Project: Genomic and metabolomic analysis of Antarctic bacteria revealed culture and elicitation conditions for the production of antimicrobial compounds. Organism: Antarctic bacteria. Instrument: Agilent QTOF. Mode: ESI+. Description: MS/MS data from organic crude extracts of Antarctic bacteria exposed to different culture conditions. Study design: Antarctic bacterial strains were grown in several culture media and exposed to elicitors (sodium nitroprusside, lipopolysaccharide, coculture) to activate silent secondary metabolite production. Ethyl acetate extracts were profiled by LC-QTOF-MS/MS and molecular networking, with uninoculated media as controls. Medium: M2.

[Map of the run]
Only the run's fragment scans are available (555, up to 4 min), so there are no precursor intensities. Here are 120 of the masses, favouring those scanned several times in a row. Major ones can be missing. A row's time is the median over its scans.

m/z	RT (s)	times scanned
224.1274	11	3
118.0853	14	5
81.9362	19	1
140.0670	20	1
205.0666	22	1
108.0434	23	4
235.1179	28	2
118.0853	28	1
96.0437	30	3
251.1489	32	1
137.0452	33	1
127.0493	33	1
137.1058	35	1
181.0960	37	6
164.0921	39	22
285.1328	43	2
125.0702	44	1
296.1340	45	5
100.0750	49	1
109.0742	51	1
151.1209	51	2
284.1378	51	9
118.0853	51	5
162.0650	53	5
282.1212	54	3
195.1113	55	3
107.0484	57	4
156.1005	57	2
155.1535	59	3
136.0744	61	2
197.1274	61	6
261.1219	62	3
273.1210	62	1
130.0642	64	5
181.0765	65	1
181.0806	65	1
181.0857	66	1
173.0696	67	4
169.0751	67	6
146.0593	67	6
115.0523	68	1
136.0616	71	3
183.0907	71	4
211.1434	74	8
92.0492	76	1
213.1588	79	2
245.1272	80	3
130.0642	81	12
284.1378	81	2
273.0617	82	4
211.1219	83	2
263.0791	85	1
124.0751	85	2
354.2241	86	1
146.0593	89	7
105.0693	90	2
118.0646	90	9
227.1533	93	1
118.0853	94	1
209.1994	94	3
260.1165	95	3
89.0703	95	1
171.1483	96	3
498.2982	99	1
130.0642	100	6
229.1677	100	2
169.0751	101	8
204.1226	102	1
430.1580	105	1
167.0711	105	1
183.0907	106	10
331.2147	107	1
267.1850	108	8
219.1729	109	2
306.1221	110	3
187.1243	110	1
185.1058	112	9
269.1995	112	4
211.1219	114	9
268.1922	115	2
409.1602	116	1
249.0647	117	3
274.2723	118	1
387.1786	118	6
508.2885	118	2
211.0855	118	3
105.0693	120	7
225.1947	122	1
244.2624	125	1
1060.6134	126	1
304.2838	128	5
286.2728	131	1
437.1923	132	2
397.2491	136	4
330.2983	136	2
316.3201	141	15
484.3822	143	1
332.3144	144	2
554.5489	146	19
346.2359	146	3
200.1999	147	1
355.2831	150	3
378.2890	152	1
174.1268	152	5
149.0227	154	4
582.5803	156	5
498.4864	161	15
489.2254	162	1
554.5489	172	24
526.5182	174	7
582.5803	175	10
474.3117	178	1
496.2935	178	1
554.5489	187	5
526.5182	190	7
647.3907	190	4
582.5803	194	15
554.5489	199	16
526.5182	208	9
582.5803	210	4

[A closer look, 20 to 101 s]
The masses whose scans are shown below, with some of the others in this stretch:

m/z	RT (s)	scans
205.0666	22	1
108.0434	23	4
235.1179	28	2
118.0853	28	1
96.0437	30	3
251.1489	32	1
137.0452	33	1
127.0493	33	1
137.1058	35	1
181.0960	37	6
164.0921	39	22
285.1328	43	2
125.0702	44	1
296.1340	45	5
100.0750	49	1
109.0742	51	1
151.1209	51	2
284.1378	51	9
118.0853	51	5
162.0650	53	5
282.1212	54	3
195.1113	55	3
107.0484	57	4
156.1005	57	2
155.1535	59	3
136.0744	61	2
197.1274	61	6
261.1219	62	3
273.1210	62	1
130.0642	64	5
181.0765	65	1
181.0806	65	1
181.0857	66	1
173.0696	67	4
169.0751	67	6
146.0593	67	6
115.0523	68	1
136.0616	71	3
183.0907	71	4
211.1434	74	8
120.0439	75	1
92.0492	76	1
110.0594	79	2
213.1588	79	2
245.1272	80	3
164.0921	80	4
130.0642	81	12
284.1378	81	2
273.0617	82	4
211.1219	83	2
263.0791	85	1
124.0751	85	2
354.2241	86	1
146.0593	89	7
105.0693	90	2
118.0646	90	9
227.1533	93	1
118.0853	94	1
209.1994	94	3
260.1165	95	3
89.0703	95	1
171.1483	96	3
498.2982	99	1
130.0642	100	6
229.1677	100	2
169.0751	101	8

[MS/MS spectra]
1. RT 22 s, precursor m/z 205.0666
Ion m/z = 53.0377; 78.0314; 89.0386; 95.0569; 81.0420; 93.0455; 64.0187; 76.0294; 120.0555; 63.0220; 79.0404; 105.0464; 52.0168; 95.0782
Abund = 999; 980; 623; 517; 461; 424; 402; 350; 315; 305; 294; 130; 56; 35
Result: By mass alone: 89.0386 C7H5+, 52.0168 C3H2N+.

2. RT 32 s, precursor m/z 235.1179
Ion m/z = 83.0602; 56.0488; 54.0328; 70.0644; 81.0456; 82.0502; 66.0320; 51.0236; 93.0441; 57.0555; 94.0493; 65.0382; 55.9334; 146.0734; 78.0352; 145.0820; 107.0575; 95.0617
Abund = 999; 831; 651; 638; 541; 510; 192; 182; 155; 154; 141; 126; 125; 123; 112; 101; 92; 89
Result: Tentatively Cyclo(his-pro), O=C1C(Cc2cnc[nH]2)N=C(O)C2CCCN12 or a related isomer (C11H14N4O2, [M+H]+). Likely class: Carboxylic acids and derivatives.
Structure candidates for C11H14N4O2 [M+H]+, most likely first:
  Cyclo(his-pro), O=C1C(Cc2cnc[nH]2)N=C(O)C2CCCN12 (0.34)
  not listed (0.66)
Peak formulas, by exact mass:
  51.0236 = C4H3+ (loss of C7H12N4O2)
  54.0328 = C3H4N+ (loss of C8H11N3O2)
  56.0488 = C3H6N+ (loss of C8H9N3O2)
  65.0382 = C5H5+ (loss of C6H10N4O2)
  66.0320 = C4H4N+ (loss of C7H11N3O2)
  70.0644 = C4H8N+ (loss of C7H7N3O2)
  81.0456 = C4H5N2+ (loss of C7H10N2O2)
  83.0602 = C4H7N2+ (loss of C7H8N2O2)
  93.0441 = C5H5N2+ (loss of C6H10N2O2)

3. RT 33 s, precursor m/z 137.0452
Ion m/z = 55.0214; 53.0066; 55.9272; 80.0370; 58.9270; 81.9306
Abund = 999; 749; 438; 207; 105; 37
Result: Best ion formula, uncertain: C5H5N4O+. Much of the strong signal is not assigned to this ion.

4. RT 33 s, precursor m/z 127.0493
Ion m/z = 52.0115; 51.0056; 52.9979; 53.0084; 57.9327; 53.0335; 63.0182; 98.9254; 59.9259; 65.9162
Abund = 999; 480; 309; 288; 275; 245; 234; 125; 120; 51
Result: Best ion formula, uncertain: C5H7N2O2+. Much of the strong signal is not assigned to this ion.

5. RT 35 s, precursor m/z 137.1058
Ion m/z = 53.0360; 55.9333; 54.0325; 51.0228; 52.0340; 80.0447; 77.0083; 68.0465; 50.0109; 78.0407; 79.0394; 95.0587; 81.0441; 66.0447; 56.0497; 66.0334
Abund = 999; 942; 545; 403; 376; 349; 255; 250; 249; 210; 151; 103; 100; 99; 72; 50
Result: Best ion formula, uncertain: C8H13N2+. Much of the strong signal is not assigned to this ion.

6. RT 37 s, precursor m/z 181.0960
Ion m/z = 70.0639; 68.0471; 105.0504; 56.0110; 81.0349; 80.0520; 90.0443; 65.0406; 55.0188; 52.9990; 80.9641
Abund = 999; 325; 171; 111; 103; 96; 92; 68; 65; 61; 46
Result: Composition C9H13N2O2+; not identified further. A better scan would help confirm this.
Peak formulas, by exact mass:
  55.0188 = C3H3O+ (loss of C6H10N2O)
  70.0639 = C4H8N+ (loss of C5H5NO2)
  81.0349 = C5H5O+ (loss of C4H8N2O)

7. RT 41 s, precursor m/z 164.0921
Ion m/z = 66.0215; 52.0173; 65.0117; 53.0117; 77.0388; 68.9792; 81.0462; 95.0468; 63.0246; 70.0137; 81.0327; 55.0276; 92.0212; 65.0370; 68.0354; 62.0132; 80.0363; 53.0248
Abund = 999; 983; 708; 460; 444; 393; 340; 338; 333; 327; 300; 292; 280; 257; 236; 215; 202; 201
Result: Best ion formula, uncertain: C7H10N5+.
Peak formulas, by exact mass:
  52.0173 = C3H2N+ (loss of C4H8N4)
  53.0117 = C2HN2+ (loss of C5H9N3)
  55.0276 = C2H3N2+ (loss of C5H7N3)
  65.0117 = C3HN2+ (loss of C4H9N3)

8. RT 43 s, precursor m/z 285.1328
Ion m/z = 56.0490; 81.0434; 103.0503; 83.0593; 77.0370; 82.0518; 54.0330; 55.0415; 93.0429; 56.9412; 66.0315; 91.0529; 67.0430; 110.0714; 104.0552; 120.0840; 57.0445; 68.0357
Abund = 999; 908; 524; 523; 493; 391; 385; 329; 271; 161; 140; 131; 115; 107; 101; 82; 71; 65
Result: Tentative formulas, best first: C15H17N4O2+ 0.67. The first would be C15H16N4O2 as [M+H]+. If C15H17N4O2+: fragment formulas: 110.0714 C5H8N3+, 103.0503 C3H7N2O2+, 93.0429 C5H5N2+, 91.0529 C7H7+, 83.0593 C4H7N2+, 81.0434 C4H5N2+, 77.0370 C6H5+, 57.0445 C2H5N2+, 56.0490 C3H6N+, 54.0330 C3H4N+.

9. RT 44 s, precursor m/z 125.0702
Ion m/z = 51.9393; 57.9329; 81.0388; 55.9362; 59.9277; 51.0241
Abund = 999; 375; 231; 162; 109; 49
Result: Best ion formula, uncertain: C6H9N2O+. Much of the strong signal is not assigned to this ion.

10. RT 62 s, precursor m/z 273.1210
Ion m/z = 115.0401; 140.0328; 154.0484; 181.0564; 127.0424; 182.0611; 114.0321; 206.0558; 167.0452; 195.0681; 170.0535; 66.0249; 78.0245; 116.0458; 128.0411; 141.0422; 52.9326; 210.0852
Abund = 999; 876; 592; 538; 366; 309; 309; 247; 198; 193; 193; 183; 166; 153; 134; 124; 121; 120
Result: Ion C15H17N2O3+, likely [M+H]+ of C15H16N2O3; structure open. A better scan would help confirm this.
Structure candidates for C15H16N2O3 [M+H]+, most likely first:
  OCC(O)C(O)Cc1nccc2c1[nH]c1ccccc12 (in silico) (0.09)
  4-(9H-Pyrido[3,4-b]indol-1-yl)-1,2,4-butanetriol, OCC(O)CC(O)c1nccc2c1[nH]c1ccccc12 (0.03)
  not listed (0.88)
Peak formulas, by exact mass:
  115.0401 = C5H7O3+ (loss of C10H10N2)
  140.0328 = C6H6NO3+ (loss of C9H11N)
  154.0484 = C7H8NO3+ (loss of C8H9N)
  167.0452 = C7H7N2O3+ (loss of C8H10)
  182.0611 = C12H8NO+ (loss of C3H9NO2)

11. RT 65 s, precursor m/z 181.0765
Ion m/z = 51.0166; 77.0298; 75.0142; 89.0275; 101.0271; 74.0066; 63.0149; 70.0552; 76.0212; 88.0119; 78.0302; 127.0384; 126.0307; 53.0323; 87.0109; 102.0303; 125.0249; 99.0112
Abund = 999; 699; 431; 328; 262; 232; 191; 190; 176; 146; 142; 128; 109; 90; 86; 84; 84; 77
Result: Composition C12H9N2+; not identified further. A better scan would help confirm this. Much of the strong signal is not assigned to this ion.

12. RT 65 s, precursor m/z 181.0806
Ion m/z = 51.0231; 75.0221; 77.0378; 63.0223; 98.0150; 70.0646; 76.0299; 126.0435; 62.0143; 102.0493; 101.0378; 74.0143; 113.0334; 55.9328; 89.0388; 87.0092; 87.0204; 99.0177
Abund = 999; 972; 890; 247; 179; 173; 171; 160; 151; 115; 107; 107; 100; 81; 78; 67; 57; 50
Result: By mass alone: 89.0388 C7H5+, 70.0646 C4H8N+, 51.0231 C4H3+. Commonly read as 70.0646 (proline immonium), though other structures fit.

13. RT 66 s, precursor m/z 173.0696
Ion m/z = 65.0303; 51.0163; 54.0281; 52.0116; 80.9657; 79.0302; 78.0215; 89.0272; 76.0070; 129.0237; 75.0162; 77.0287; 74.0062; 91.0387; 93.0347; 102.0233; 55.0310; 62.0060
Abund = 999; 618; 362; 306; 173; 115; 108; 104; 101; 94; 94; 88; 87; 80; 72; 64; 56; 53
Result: Composition C10H9N2O+; not identified further. A better scan would help confirm this. Much of the strong signal is not assigned to this ion.

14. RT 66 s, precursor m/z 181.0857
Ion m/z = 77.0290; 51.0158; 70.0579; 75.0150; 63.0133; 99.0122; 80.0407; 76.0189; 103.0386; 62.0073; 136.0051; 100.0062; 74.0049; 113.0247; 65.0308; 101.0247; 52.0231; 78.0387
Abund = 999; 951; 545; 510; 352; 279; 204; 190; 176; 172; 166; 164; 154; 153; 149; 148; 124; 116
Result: Best ion formula, uncertain: C10H13O3+. A better scan would help confirm this. Much of the strong signal is not assigned to this ion.

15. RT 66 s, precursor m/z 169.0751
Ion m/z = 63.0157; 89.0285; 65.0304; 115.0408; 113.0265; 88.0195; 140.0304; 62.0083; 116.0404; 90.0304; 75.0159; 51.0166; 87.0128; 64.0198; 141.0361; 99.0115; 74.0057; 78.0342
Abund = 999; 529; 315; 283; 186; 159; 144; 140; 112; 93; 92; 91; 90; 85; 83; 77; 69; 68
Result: Composition C11H9N2+; not identified further. A better scan would help confirm this. Much of the strong signal is not assigned to this ion.

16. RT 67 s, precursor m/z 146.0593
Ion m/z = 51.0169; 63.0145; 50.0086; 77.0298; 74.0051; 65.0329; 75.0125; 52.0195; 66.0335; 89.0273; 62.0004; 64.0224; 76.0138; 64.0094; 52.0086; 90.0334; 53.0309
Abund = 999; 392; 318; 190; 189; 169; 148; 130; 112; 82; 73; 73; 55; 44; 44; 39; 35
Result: Composition C9H8NO+; not identified further. Much of the strong signal is not assigned to this ion.

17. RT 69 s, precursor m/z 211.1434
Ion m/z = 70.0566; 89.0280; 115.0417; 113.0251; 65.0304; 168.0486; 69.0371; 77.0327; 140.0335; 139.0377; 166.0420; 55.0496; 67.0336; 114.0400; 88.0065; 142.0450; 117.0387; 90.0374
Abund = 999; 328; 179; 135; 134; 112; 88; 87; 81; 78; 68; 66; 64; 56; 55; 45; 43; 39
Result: Best ion formula, uncertain: C11H19N2O2+. A better scan would help confirm this. Much of the strong signal is not assigned to this ion.

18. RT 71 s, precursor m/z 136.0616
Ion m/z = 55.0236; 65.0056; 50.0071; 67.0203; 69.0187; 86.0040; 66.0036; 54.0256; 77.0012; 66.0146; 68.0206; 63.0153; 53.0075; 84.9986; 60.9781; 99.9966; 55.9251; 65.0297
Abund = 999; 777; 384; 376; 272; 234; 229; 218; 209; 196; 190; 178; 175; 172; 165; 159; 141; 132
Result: Best ion formula, uncertain: C5H6N5+. A better scan would help confirm this. Much of the strong signal is not assigned to this ion.

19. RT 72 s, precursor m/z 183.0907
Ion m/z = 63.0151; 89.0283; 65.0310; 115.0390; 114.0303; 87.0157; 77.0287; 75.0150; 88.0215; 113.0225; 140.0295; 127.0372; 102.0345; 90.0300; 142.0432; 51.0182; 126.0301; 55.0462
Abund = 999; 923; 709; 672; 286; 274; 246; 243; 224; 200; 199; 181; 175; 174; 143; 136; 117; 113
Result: Composition C12H11N2+; not identified further. A better scan would help confirm this. Much of the strong signal is not assigned to this ion.

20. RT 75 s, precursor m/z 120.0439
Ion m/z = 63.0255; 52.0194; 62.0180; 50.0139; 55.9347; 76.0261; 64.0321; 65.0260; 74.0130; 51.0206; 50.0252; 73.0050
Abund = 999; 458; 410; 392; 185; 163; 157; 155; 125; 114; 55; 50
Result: Composition C7H6NO+; not identified further. A better scan would help confirm this. Much of the strong signal is not assigned to this ion.

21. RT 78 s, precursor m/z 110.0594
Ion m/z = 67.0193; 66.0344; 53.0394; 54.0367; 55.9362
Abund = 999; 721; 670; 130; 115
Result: Ion C6H8NO+, likely [M+H]+ of C6H7NO; structure open. A better scan would help confirm this.
Peak formulas, by exact mass:
  53.0394 = C4H5+ (loss of C2H3NO)
  66.0344 = C4H4N+ (loss of C2H4O)

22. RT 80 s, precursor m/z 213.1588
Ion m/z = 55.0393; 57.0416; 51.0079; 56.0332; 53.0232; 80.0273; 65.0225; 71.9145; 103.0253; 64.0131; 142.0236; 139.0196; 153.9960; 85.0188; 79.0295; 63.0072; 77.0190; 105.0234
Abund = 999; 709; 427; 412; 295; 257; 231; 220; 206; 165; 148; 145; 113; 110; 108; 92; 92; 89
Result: Best ion formula, uncertain: C11H21N2O2+. A better scan would help confirm this. Much of the strong signal is not assigned to this ion.

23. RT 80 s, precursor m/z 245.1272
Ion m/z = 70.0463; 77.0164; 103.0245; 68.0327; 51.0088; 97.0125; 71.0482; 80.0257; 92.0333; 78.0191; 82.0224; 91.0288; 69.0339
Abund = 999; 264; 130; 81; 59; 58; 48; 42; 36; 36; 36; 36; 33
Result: Best ion formula, uncertain: C14H17N2O2+. A better scan would help confirm this. Much of the strong signal is not assigned to this ion.

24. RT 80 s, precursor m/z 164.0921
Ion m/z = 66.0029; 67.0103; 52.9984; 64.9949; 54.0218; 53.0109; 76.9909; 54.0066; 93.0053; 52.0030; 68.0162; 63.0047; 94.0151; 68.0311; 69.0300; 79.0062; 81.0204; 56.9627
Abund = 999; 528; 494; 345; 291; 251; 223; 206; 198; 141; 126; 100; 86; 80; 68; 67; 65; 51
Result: Composition C7H10N5+; not identified further. A better scan would help confirm this. Much of the strong signal is not assigned to this ion.

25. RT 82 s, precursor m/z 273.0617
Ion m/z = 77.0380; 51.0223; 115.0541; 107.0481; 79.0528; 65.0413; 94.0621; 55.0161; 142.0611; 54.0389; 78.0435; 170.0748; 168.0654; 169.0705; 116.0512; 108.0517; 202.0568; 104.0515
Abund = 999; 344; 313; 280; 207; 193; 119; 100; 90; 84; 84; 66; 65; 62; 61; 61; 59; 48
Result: By mass alone: 115.0541 C9H7+, 55.0161 C3H3O+.

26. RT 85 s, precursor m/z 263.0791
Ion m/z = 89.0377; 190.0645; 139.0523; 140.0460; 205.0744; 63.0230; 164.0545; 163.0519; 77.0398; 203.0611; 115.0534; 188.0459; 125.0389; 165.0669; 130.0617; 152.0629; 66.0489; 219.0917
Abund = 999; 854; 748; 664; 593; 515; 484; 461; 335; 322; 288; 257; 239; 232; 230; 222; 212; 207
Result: Losses from the precursor: C2H5NO2 to 188.0459. By mass alone: 63.0230 C5H3+.

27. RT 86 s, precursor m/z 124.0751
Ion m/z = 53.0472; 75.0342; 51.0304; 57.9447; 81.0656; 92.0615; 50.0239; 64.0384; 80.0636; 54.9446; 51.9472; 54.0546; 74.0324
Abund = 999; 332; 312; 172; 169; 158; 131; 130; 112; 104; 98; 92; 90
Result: Best ion formula, uncertain: C7H10NO+. A better scan would help confirm this. Much of the strong signal is not assigned to this ion.

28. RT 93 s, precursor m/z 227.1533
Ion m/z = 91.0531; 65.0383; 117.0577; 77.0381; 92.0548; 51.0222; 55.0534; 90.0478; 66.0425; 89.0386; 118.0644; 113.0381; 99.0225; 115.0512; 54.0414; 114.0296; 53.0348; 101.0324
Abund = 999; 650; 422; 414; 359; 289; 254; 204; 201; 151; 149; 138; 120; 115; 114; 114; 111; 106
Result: Ion C15H19N2+, likely [M+H]+ of C15H18N2; structure open.
Peak formulas, by exact mass:
  51.0222 = C4H3+ (loss of C11H16N2)
  55.0534 = C4H7+ (loss of C11H12N2)
  65.0383 = C5H5+ (loss of C10H14N2)
  77.0381 = C6H5+ (loss of C9H14N2)
  89.0386 = C7H5+ (loss of C8H14N2)
  91.0531 = C7H7+ (loss of C8H12N2)
  113.0381 = C9H5+ (loss of C6H14N2)
  118.0644 = C8H8N+ (loss of C7H11N)

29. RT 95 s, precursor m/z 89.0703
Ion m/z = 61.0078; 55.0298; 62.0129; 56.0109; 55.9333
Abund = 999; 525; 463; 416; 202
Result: Best ion formula, uncertain: C3H9N2O+. A better scan would help confirm this. Much of the strong signal is not assigned to this ion.

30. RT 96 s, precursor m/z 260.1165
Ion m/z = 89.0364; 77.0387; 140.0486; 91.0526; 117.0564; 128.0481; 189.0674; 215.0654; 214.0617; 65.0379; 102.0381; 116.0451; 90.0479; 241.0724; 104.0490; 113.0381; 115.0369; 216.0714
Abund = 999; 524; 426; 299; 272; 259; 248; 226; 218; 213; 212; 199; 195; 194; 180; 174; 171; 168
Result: By mass alone: 77.0387 C6H5+.

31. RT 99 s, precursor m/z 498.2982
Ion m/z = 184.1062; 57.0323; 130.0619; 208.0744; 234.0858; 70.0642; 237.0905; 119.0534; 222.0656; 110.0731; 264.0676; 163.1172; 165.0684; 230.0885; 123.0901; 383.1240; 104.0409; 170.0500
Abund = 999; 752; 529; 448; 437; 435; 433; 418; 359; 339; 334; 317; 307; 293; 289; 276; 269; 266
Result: By mass alone: 70.0642 C4H8N+, 57.0323 C3H5O+. Commonly read as 70.0642 (proline immonium), though other structures fit.

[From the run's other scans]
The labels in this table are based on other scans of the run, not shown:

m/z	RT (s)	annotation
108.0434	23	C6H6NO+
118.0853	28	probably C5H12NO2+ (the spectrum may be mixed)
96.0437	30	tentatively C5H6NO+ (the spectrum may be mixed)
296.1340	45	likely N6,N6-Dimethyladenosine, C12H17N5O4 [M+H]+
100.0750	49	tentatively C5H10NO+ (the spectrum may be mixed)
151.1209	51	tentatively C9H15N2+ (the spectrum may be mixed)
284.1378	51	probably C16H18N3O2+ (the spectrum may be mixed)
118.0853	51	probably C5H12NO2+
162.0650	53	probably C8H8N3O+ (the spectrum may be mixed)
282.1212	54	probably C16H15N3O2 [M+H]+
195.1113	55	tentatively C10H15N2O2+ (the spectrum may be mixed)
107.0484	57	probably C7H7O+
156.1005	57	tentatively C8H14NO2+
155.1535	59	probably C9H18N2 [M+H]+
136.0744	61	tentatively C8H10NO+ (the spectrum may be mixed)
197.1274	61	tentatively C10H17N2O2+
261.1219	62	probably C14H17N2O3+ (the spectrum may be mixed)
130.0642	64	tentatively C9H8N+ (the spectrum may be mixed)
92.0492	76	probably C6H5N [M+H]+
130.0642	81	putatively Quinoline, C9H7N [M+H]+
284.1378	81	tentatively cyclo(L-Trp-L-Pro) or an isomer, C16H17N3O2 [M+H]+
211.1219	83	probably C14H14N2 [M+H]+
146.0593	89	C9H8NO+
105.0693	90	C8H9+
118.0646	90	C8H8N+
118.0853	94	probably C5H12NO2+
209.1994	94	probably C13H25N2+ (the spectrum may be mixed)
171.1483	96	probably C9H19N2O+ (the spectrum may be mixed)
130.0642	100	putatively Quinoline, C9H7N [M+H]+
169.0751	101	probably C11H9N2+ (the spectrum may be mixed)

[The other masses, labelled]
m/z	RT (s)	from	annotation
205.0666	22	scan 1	unknown
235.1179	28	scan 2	tentatively Cyclo(his-pro) or an isomer, C11H14N4O2 [M+H]+
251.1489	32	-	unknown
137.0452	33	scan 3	tentatively C5H5N4O+ (the spectrum may be mixed)
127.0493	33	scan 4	tentatively C5H7N2O2+ (the spectrum may be mixed)
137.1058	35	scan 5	tentatively C8H13N2+ (the spectrum may be mixed)
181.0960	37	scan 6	probably C9H13N2O2+
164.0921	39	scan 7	tentatively C7H10N5+
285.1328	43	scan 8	unknown
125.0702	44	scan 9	tentatively C6H9N2O+ (the spectrum may be mixed)
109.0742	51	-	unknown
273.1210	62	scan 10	probably C15H16N2O3 [M+H]+
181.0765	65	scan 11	probably C12H9N2+ (the spectrum may be mixed)
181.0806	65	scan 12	unknown
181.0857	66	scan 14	tentatively C10H13O3+ (the spectrum may be mixed)
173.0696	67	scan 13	probably C10H9N2O+ (the spectrum may be mixed)
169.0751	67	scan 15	probably C11H9N2+ (the spectrum may be mixed)
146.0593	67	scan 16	probably C9H8NO+ (the spectrum may be mixed)
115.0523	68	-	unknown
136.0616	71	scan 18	tentatively C5H6N5+ (the spectrum may be mixed)
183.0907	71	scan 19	probably C12H11N2+ (the spectrum may be mixed)
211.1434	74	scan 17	tentatively C11H19N2O2+ (the spectrum may be mixed)
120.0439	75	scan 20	probably C7H6NO+ (the spectrum may be mixed)
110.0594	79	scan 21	probably C6H7NO [M+H]+
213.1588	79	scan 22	tentatively C11H21N2O2+ (the spectrum may be mixed)
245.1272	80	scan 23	tentatively C14H17N2O2+ (the spectrum may be mixed)
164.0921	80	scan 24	probably C7H10N5+ (the spectrum may be mixed)
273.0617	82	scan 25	unknown
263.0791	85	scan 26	unknown
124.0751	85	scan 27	tentatively C7H10NO+ (the spectrum may be mixed)
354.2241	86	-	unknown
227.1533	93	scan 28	probably C15H18N2 [M+H]+
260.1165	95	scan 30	unknown
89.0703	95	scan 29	tentatively C3H9N2O+ (the spectrum may be mixed)
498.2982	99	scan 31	unknown
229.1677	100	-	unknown